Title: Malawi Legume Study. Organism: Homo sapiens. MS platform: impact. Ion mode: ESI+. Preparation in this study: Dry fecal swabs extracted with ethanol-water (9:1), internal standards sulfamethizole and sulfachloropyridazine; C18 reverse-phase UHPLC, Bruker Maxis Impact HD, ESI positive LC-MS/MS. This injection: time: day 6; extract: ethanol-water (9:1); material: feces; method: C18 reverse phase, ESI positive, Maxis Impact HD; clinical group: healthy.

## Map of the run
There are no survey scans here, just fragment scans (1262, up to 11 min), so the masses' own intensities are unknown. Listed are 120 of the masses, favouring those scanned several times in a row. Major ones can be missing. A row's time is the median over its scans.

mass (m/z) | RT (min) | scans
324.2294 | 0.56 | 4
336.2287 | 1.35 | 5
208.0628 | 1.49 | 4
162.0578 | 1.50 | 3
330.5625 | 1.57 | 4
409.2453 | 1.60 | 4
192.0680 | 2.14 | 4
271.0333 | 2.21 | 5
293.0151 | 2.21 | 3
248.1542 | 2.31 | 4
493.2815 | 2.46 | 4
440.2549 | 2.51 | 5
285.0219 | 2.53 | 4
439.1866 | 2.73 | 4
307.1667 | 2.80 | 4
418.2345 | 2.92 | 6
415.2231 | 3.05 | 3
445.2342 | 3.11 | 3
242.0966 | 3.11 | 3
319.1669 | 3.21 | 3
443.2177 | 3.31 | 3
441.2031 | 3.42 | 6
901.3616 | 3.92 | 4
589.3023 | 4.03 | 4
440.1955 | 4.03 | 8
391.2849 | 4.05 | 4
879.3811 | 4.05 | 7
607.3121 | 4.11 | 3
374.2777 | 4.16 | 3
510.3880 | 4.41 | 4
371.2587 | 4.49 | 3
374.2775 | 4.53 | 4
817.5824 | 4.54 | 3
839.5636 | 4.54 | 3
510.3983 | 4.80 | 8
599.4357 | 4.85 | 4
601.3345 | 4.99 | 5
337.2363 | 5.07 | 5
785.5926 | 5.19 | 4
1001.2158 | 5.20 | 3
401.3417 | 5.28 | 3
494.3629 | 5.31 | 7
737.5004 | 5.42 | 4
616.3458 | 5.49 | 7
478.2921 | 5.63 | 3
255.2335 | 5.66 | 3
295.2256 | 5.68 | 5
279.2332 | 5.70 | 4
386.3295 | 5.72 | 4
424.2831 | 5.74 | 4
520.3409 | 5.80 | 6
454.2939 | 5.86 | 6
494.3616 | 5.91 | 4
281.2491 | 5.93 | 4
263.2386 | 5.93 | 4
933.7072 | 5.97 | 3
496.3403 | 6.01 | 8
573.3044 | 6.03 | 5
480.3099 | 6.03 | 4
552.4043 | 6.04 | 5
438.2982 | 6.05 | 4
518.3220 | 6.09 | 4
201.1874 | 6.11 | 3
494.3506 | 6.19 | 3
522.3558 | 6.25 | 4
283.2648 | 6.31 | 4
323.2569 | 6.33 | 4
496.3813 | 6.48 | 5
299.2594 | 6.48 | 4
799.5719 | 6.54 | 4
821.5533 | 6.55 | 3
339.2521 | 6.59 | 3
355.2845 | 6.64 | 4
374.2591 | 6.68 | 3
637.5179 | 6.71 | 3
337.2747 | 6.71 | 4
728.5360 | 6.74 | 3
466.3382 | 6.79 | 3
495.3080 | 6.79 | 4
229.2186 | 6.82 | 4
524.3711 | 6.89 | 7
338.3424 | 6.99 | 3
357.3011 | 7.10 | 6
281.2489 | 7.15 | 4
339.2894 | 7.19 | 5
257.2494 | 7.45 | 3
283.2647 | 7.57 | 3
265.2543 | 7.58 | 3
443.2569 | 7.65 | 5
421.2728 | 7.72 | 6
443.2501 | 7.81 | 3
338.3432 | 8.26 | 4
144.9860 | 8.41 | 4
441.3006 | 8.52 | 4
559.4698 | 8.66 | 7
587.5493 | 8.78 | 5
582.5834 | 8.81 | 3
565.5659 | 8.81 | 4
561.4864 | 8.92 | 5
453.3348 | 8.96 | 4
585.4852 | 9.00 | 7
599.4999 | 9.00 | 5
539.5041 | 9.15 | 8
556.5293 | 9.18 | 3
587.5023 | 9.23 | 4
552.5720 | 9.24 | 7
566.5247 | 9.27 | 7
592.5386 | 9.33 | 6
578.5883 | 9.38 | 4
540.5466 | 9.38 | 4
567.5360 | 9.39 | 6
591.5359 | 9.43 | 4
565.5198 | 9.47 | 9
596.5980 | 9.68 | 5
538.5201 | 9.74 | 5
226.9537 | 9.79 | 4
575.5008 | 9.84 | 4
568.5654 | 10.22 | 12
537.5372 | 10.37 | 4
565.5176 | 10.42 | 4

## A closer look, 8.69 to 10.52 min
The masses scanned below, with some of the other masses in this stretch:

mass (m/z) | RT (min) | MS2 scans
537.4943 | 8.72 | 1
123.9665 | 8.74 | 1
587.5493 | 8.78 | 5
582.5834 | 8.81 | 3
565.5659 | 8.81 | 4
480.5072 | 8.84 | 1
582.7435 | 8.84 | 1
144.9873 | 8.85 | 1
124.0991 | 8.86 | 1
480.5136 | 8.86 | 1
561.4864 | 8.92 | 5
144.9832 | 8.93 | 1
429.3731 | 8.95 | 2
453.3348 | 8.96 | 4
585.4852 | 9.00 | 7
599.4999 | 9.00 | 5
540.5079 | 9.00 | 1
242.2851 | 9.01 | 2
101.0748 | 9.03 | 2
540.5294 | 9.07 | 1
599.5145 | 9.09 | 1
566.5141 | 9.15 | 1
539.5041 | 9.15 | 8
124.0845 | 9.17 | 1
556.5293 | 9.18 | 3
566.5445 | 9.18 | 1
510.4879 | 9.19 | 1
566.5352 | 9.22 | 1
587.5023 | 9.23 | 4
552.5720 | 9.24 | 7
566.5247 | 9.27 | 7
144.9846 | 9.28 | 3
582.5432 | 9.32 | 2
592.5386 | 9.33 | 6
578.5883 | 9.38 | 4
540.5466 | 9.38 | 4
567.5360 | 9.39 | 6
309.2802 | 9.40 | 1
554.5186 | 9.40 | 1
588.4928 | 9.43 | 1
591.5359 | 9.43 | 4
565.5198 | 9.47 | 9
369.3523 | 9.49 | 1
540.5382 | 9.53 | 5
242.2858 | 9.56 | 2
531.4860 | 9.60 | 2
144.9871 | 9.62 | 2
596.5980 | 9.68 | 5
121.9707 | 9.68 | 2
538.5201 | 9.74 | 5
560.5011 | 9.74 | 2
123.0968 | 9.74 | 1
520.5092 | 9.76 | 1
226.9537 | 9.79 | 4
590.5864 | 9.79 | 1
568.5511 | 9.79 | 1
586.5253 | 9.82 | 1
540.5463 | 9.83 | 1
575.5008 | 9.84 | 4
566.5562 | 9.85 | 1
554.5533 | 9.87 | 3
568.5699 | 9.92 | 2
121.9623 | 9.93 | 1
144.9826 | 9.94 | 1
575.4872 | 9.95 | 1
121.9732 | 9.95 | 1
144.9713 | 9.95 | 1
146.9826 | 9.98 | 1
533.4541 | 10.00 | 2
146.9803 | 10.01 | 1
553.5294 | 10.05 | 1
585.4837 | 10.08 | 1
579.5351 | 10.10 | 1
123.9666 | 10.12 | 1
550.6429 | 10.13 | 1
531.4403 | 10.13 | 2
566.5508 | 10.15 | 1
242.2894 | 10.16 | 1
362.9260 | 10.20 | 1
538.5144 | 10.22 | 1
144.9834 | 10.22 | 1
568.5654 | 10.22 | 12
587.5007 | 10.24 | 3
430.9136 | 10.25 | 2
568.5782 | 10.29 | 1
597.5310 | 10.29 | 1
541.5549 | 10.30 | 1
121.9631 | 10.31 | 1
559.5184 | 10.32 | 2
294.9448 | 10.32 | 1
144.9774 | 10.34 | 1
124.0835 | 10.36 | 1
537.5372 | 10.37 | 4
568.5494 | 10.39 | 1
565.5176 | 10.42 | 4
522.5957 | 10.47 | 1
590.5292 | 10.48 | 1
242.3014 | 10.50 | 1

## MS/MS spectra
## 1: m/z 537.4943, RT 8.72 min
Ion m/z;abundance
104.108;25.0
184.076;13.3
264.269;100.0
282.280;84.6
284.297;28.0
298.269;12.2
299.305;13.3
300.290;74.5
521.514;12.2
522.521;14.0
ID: Small ions: 104.108 C5H14NO+. Commonly read as 104.108 (choline), though other structures fit.

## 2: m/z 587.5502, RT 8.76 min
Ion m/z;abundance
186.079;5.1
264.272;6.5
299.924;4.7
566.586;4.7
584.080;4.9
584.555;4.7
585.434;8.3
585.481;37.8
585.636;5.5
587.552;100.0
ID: Best ion formula, uncertain: C36H72N2NaO2+. This ion alone may not settle the call.

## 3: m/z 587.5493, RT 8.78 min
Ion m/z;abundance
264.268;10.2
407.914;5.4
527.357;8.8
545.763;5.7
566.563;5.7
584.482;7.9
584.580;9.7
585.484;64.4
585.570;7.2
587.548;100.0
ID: Best ion formula, uncertain: C36H72N2NaO2+. This ion alone may not settle the call.

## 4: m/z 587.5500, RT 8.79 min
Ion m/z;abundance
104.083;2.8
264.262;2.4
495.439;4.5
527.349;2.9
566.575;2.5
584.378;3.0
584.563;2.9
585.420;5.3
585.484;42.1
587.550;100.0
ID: Best ion formula, uncertain: C36H72N2NaO2+. This ion alone may not settle the call.

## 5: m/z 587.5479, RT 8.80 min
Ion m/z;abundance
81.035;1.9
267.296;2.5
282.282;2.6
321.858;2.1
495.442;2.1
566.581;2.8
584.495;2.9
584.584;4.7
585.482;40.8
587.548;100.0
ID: Best ion formula, uncertain: C36H72N2NaO2+. This ion alone may not settle the call.

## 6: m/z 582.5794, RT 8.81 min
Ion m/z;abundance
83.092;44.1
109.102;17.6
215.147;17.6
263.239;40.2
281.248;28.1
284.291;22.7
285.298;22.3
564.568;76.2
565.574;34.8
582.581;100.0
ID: Best ion formula, uncertain: C37H76NO3+. This scan alone may not settle the call.

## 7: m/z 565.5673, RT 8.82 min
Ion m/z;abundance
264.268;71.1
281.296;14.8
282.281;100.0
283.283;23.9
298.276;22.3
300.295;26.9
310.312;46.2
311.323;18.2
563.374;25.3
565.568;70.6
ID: Best ion formula, uncertain: C36H73N2O2+.
Structure candidates for C36H72N2O2 [M+H]+, most likely first:
- 22% N-[2-(hexadecanoylamino)ethyl]octadecanamide, CCCCCCCCCCCCCCCCCC(=O)NCCNC(=O)CCCCCCCCCCCCCCC
- 5% N-[4-(hexadecanoylamino)butyl]hexadecanamide, CCCCCCCCCCCCCCCC(=O)NCCCCNC(=O)CCCCCCCCCCCCCCC
- 73% not listed
Assigned peaks:
- 565.568: C36H73N2O2+ (precursor)
- 310.312: C20H40NO+
- 298.276: C18H36NO2+
- 282.281: C18H36NO+
- 281.296: C18H37N2+
- 264.268: C18H34N+

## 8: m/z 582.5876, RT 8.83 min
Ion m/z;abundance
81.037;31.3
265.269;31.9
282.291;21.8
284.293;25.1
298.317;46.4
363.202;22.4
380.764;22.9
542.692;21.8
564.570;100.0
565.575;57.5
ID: Best ion formula, uncertain: C37H76NO3+. This scan alone may not settle the call. Some main peaks are unassigned, so the spectrum may be mixed.

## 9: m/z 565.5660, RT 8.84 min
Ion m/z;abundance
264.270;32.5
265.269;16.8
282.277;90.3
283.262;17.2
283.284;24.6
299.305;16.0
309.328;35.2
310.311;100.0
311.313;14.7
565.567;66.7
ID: Likely N-[2-(hexadecanoylamino)ethyl]octadecanamide, CCCCCCCCCCCCCCCCCC(=O)NCCNC(=O)CCCCCCCCCCCCCCC or a close isomer (C36H72N2O2, [M+H]+). This scan alone may not settle the call.
Assigned peaks:
- 565.567: C36H73N2O2+ (precursor)
- 310.311: C20H40NO+
- 309.328: C20H41N2+
- 299.305: C18H39N2O+
- 283.262: C18H35O2+
- 282.277: C18H36NO+
- 264.270: C18H34N+

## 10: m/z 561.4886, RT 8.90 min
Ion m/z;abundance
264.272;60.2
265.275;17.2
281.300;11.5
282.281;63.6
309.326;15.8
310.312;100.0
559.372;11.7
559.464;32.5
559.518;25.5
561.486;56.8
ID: Best ion formula, uncertain: C36H65O4+. This scan alone may not settle the call. Some main peaks are unassigned, so the spectrum may be mixed.

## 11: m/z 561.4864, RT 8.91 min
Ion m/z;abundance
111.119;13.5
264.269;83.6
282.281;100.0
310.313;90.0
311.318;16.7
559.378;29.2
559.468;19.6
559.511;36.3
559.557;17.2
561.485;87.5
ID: Best ion formula, uncertain: C36H65O4+. This scan alone may not settle the call. Some main peaks are unassigned, so the spectrum may be mixed.

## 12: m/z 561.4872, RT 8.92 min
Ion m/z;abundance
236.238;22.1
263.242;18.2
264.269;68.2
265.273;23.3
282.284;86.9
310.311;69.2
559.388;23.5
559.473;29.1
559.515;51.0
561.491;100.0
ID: Best ion formula, uncertain: C36H65O4+. This scan alone may not settle the call. Some main peaks are unassigned, so the spectrum may be mixed.

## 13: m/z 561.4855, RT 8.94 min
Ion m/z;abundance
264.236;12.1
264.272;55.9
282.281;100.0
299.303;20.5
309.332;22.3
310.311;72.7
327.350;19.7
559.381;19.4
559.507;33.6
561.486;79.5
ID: Best ion formula, uncertain: C36H65O4+. This scan alone may not settle the call. Some main peaks are unassigned, so the spectrum may be mixed.

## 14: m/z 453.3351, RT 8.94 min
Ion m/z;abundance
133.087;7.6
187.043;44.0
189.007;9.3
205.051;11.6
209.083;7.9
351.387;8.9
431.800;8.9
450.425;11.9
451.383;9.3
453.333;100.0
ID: Best ion formula, uncertain: C30H45O3+. This scan alone may not settle the call.

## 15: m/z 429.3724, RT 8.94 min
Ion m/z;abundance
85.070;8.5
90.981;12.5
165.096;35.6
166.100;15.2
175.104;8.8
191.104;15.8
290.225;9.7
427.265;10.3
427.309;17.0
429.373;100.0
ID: Best ion formula, uncertain: C29H49O2+.

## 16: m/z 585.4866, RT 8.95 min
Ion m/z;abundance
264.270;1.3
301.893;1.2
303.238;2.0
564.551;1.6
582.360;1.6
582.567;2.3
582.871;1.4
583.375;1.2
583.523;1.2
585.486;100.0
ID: Best ion formula, uncertain: C38H65O4+. This scan alone may not settle the call.

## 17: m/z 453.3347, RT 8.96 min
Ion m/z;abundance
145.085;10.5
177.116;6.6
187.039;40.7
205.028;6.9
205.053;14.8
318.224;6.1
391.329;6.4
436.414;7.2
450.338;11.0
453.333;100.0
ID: Best ion formula, uncertain: C30H45O3+. This scan alone may not settle the call.

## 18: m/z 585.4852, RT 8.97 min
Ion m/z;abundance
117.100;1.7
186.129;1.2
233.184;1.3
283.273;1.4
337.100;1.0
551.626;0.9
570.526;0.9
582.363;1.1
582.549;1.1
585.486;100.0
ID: Best ion formula, uncertain: C38H65O4+. This scan alone may not settle the call.

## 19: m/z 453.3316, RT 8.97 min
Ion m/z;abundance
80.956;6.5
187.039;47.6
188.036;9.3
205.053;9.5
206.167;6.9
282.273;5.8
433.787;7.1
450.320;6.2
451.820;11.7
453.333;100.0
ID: Best ion formula, uncertain: C28H46NaO3+. This scan alone may not settle the call.

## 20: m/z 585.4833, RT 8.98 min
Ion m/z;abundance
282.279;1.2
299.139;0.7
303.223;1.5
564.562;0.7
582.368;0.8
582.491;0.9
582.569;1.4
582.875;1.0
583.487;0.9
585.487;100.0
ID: Best ion formula, uncertain: C38H65O4+. This scan alone may not settle the call.

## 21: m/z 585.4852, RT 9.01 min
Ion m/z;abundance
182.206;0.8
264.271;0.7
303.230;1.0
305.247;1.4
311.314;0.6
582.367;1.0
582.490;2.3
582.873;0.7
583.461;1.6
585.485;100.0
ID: Best ion formula, uncertain: C36H66NaO4+. This ion alone may not settle the call.

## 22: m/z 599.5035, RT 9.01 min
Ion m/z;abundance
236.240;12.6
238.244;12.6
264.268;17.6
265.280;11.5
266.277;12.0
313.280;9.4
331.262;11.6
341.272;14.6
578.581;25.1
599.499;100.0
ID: Best ion formula, uncertain: C39H67O4+.

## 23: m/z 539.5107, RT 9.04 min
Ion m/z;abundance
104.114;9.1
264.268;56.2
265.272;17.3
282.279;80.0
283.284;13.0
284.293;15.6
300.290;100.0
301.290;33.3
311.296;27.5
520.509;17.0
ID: Formula candidates: C33H67N2O3+, score 0.11.

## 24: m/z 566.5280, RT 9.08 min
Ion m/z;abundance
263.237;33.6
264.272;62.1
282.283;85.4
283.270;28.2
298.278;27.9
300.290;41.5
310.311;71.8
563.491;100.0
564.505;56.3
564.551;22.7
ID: Unassigned.

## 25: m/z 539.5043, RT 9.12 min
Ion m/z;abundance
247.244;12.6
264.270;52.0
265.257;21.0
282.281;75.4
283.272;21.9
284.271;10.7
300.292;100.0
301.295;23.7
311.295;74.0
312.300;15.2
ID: Best ion formula, uncertain: C34H67O4+. Some main peaks are unassigned, so the spectrum may be mixed.

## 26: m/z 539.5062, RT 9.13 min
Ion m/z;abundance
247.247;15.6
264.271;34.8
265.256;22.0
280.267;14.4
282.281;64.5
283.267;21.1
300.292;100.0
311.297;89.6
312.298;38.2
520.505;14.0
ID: Best ion formula, uncertain: C34H67O4+. Some main peaks are unassigned, so the spectrum may be mixed.

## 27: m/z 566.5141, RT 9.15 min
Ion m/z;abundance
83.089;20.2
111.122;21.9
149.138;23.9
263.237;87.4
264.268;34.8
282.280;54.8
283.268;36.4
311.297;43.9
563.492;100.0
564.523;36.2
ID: Best ion formula, uncertain: C35H68NO4+.

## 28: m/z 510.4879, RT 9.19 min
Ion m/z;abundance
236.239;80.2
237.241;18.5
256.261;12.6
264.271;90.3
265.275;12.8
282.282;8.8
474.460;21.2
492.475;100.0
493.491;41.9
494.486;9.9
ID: Level 3: Cer 32:1;O2 | C32H63NO3 | [M+H]+.
Assigned peaks:
- 492.475: C32H62NO2+
- 236.239: C16H30N+

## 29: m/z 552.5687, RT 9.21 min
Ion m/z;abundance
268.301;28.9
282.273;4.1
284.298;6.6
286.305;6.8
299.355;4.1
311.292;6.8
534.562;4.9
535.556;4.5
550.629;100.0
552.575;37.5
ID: Ion formula C36H74NO2+; adduct and structure open. This scan alone may not settle the call.

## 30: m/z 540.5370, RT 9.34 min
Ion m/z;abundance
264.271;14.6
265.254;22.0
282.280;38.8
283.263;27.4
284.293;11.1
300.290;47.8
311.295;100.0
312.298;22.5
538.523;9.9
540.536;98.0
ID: Best ion formula, uncertain: C34H70NO3+.
Assigned peaks:
- 540.536: C34H70NO3+ (precursor)
- 311.295: C20H39O2+
- 300.290: C18H38NO2+
- 284.293: C18H38NO+
- 283.263: C18H35O2+
- 282.280: C18H36NO+
- 265.254: C18H33O+
- 264.271: C18H34N+

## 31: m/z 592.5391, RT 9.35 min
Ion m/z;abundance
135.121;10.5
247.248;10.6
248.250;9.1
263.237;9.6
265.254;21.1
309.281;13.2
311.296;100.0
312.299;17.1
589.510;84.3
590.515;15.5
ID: Best ion formula, uncertain: C38H71O4+. The selected precursor is its M+1 isotope peak.

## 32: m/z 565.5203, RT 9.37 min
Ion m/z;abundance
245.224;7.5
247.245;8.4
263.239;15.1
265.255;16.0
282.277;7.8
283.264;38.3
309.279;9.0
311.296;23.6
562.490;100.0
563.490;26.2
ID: Ion formula C36H69O4+; adduct and structure open. Some main peaks are unassigned, so the spectrum may be mixed.

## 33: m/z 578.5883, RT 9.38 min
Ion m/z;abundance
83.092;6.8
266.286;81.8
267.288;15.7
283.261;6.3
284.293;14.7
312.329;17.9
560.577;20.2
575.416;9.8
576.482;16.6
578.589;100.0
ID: Best ion formula, uncertain: C38H76NO2+. This scan alone may not settle the call.
Assigned peaks:
- 578.589: C38H76NO2+ (precursor)
- 560.577: C38H74NO+
- 284.293: C18H38NO+
- 283.261: C18H35O2+
- 266.286: C18H36N+

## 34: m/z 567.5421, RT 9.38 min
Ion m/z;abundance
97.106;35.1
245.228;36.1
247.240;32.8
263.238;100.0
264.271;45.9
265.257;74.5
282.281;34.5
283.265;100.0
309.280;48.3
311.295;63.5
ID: No confident match or formula.

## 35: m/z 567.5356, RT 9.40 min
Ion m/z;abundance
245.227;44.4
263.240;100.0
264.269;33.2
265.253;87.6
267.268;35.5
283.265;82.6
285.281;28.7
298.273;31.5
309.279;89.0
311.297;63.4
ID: Ion formula C36H71O4+; adduct and structure open.

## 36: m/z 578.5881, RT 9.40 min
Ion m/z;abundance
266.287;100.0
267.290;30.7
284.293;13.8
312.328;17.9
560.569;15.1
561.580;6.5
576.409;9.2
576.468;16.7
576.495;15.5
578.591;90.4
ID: Best ion formula, uncertain: C38H76NO2+.

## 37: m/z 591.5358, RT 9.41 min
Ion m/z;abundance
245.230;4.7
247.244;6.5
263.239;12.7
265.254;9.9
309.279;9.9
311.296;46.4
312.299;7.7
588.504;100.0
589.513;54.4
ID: Ion formula C38H71O4+; adduct and structure open. This scan alone may not settle the call. Some main peaks are unassigned, so the spectrum may be mixed.

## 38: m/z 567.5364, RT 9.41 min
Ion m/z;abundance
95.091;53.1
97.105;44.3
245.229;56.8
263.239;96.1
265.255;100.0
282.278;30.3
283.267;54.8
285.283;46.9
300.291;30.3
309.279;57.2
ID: Best ion formula, uncertain: C36H71O4+. This scan alone may not settle the call. Some main peaks are unassigned, so the spectrum may be mixed.

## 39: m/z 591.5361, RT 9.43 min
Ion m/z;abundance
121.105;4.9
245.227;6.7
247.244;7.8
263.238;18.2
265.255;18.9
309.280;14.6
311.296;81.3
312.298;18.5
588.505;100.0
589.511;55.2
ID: Ion formula C38H71O4+; adduct and structure open. This scan alone may not settle the call. Some main peaks are unassigned, so the spectrum may be mixed.

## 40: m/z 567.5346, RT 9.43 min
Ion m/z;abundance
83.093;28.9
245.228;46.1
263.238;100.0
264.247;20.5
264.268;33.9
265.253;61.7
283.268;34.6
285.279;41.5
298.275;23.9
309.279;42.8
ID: Ion formula C36H71O4+; adduct and structure open.

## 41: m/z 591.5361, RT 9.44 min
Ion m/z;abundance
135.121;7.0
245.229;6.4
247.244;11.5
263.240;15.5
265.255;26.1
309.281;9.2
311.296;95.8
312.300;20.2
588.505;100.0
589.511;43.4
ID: Ion formula C38H71O4+; adduct and structure open. This scan alone may not settle the call.

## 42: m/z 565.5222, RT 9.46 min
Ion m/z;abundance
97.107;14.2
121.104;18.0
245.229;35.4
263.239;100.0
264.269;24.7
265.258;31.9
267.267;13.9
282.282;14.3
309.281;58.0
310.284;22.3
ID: Ion formula C36H69O4+; adduct and structure open. Some main peaks are unassigned, so the spectrum may be mixed.

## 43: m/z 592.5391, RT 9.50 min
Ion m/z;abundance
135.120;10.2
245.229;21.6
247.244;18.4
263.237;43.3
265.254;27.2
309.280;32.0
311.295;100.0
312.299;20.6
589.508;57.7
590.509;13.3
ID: Best ion formula, uncertain: C38H71O4+. The selected precursor is its M+1 isotope peak.

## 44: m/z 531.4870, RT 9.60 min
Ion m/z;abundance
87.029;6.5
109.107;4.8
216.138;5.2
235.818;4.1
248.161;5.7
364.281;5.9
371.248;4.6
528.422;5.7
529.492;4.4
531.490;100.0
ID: Ion formula C32H64N2NaO2+; adduct and structure open. This ion alone may not settle the call.

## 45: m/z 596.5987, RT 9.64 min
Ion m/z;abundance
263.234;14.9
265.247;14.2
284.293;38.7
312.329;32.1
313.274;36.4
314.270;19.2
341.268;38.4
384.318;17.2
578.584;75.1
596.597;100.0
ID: Best ion formula, uncertain: C38H78NO3+.

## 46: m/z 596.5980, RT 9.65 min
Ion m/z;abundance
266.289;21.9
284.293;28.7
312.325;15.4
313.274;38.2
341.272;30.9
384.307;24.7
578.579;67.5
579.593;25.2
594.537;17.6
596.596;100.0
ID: Ion formula C38H78NO3+; adduct and structure open.

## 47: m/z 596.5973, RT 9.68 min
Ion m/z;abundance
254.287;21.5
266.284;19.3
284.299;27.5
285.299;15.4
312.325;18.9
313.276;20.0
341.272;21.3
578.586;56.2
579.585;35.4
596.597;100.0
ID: Likely formula C38H77NO3 ([M+H]+, ion C38H78NO3+).

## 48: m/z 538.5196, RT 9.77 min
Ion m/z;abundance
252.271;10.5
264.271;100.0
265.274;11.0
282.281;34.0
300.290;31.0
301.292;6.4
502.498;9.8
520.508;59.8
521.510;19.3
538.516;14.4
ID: Cer 18:1;O2/16:0, C34H67NO3, [M+H]+; ceramide by its class-specific fragments.
Assigned peaks:
- 538.516: C34H68NO3+ (precursor)
- 520.508: C34H66NO2+
- 502.498: C34H64NO+
- 300.290: C18H38NO2+
- 282.281: C18H36NO+
- 264.271: C18H34N+

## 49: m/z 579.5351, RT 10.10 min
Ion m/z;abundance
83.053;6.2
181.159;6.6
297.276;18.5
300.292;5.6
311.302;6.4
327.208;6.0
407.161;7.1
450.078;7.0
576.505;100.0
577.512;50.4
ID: Best ion formula, uncertain: C37H71O4+. Some main peaks are unassigned, so the spectrum may be mixed.

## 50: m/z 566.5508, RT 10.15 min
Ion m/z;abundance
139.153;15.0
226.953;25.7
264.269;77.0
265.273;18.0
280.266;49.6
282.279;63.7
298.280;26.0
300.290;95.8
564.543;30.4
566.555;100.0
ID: Lipid: Cer 18:1;O2/18:0 (C36H71NO3, [M+H]+). Double-bond positions are not determined.
Assigned peaks:
- 566.555: C36H72NO3+ (precursor)
- 300.290: C18H38NO2+
- 282.279: C18H36NO+
- 264.269: C18H34N+

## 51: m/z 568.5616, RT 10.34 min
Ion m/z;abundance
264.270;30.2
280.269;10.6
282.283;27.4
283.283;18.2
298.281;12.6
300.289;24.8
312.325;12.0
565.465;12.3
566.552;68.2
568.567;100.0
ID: Ion formula C36H74NO3+; adduct and structure open. This scan alone may not settle the call.

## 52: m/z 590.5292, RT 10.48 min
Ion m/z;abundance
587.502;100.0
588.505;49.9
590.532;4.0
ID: Reads as inorganic or metal-containing ion.

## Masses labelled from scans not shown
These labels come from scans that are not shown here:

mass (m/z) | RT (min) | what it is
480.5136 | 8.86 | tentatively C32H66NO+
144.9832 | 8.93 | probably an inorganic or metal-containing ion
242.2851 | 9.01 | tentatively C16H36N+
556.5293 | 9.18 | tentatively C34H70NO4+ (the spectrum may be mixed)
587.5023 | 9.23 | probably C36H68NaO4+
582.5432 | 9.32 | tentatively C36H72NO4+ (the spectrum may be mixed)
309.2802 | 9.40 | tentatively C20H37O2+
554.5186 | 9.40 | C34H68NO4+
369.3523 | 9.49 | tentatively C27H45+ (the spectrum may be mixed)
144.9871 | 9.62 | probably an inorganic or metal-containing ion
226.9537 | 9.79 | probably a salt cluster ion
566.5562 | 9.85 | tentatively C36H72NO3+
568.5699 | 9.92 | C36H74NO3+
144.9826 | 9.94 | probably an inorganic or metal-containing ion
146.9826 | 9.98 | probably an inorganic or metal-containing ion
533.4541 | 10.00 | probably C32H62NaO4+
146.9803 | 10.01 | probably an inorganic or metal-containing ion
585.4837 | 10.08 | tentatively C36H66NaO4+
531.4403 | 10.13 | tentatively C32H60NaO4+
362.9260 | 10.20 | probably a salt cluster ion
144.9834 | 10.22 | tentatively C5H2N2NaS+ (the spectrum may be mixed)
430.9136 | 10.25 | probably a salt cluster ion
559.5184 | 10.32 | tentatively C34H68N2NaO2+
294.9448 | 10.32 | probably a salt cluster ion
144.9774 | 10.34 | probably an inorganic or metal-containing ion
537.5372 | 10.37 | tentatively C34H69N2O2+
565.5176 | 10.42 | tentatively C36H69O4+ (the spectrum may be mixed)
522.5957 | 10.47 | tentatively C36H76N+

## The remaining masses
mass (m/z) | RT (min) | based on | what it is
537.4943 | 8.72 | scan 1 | not assigned
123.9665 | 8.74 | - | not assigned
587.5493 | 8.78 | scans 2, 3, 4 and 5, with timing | probably [M+Na]+ of the molecule that gives 565.5659 (likely N-[2-(hexadecanoylamino)ethyl]octadecanamide or an isomer), usually a lab contaminant
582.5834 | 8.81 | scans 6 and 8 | tentatively C37H76NO3+
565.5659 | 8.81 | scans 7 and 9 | likely N-[2-(hexadecanoylamino)ethyl]octadecanamide or an isomer, C36H72N2O2 [M+H]+, usually a lab contaminant
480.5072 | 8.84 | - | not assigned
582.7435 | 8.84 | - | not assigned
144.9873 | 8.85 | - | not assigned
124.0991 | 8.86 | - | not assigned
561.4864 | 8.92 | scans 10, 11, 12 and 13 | tentatively C36H65O4+ (the spectrum may be mixed)
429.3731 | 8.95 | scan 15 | tentatively C29H49O2+
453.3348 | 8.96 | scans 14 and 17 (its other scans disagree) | tentatively C30H45O3+
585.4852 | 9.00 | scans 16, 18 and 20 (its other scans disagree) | tentatively C38H65O4+
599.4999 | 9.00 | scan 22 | tentatively C39H67O4+
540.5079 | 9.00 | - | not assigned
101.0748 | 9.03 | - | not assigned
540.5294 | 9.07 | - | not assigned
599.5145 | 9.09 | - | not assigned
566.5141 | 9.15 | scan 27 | tentatively C35H68NO4+
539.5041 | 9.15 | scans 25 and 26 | tentatively C34H67O4+ (the spectrum may be mixed)
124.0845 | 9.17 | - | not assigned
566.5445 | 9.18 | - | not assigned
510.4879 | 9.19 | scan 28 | Cer 32:1;O2, C32H63NO3 [M+H]+
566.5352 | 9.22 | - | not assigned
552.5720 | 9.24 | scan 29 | probably C36H74NO2+
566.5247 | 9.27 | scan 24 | not assigned
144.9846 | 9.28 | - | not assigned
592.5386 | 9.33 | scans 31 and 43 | perhaps an isotope peak of C38H71O4+
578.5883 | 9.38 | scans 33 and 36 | tentatively C38H76NO2+
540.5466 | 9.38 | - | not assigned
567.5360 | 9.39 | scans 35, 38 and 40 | probably C36H71O4+
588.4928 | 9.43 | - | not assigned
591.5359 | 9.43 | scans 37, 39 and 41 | probably C38H71O4+ (the spectrum may be mixed)
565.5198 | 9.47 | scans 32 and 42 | probably C36H69O4+ (the spectrum may be mixed)
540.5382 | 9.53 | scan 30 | tentatively C34H70NO3+
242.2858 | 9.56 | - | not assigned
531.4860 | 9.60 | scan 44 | probably C32H64N2NaO2+
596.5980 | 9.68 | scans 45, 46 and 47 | probably C38H77NO3 [M+H]+
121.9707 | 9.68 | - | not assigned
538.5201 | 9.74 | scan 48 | Cer 18:1;O2/16:0, C34H67NO3 [M+H]+
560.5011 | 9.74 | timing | probably [M+Na]+ of the molecule that gives 538.5201 (Cer 18:1;O2/16:0)
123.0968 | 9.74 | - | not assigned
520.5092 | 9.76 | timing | probably [M+H-H2O]+ of the molecule that gives 538.5201 (Cer 18:1;O2/16:0)
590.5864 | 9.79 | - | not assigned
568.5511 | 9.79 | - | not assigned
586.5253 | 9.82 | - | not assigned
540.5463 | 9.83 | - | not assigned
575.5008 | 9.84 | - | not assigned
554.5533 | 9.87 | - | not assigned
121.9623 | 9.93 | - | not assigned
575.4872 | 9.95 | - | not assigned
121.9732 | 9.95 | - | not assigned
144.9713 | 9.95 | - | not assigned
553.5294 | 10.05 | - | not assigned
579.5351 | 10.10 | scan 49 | tentatively C37H71O4+ (the spectrum may be mixed)
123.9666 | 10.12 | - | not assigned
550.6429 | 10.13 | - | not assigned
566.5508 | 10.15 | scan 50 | Cer 18:1;O2/18:0, C36H71NO3 [M+H]+
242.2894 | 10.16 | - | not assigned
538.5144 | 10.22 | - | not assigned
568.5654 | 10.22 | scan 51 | probably C36H74NO3+
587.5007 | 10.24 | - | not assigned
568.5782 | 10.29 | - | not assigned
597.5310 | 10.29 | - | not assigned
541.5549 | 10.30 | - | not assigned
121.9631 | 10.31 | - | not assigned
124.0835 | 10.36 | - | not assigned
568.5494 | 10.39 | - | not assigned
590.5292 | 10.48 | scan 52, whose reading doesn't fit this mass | not assigned
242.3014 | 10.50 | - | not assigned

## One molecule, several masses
- At 8.81 min, 2 masses probably come from one molecule, likely N-[2-(hexadecanoylamino)ethyl]octadecanamide or an isomer (C36H72N2O2), usually a lab contaminant: 565.5659 [M+H]+ and 587.5493 [M+Na]+.
- At 9.74 min, 3 masses probably come from one molecule, Cer 18:1;O2/16:0 (C34H67NO3): 538.5201 [M+H]+, 560.5011 [M+Na]+ and 520.5092 [M+H-H2O]+.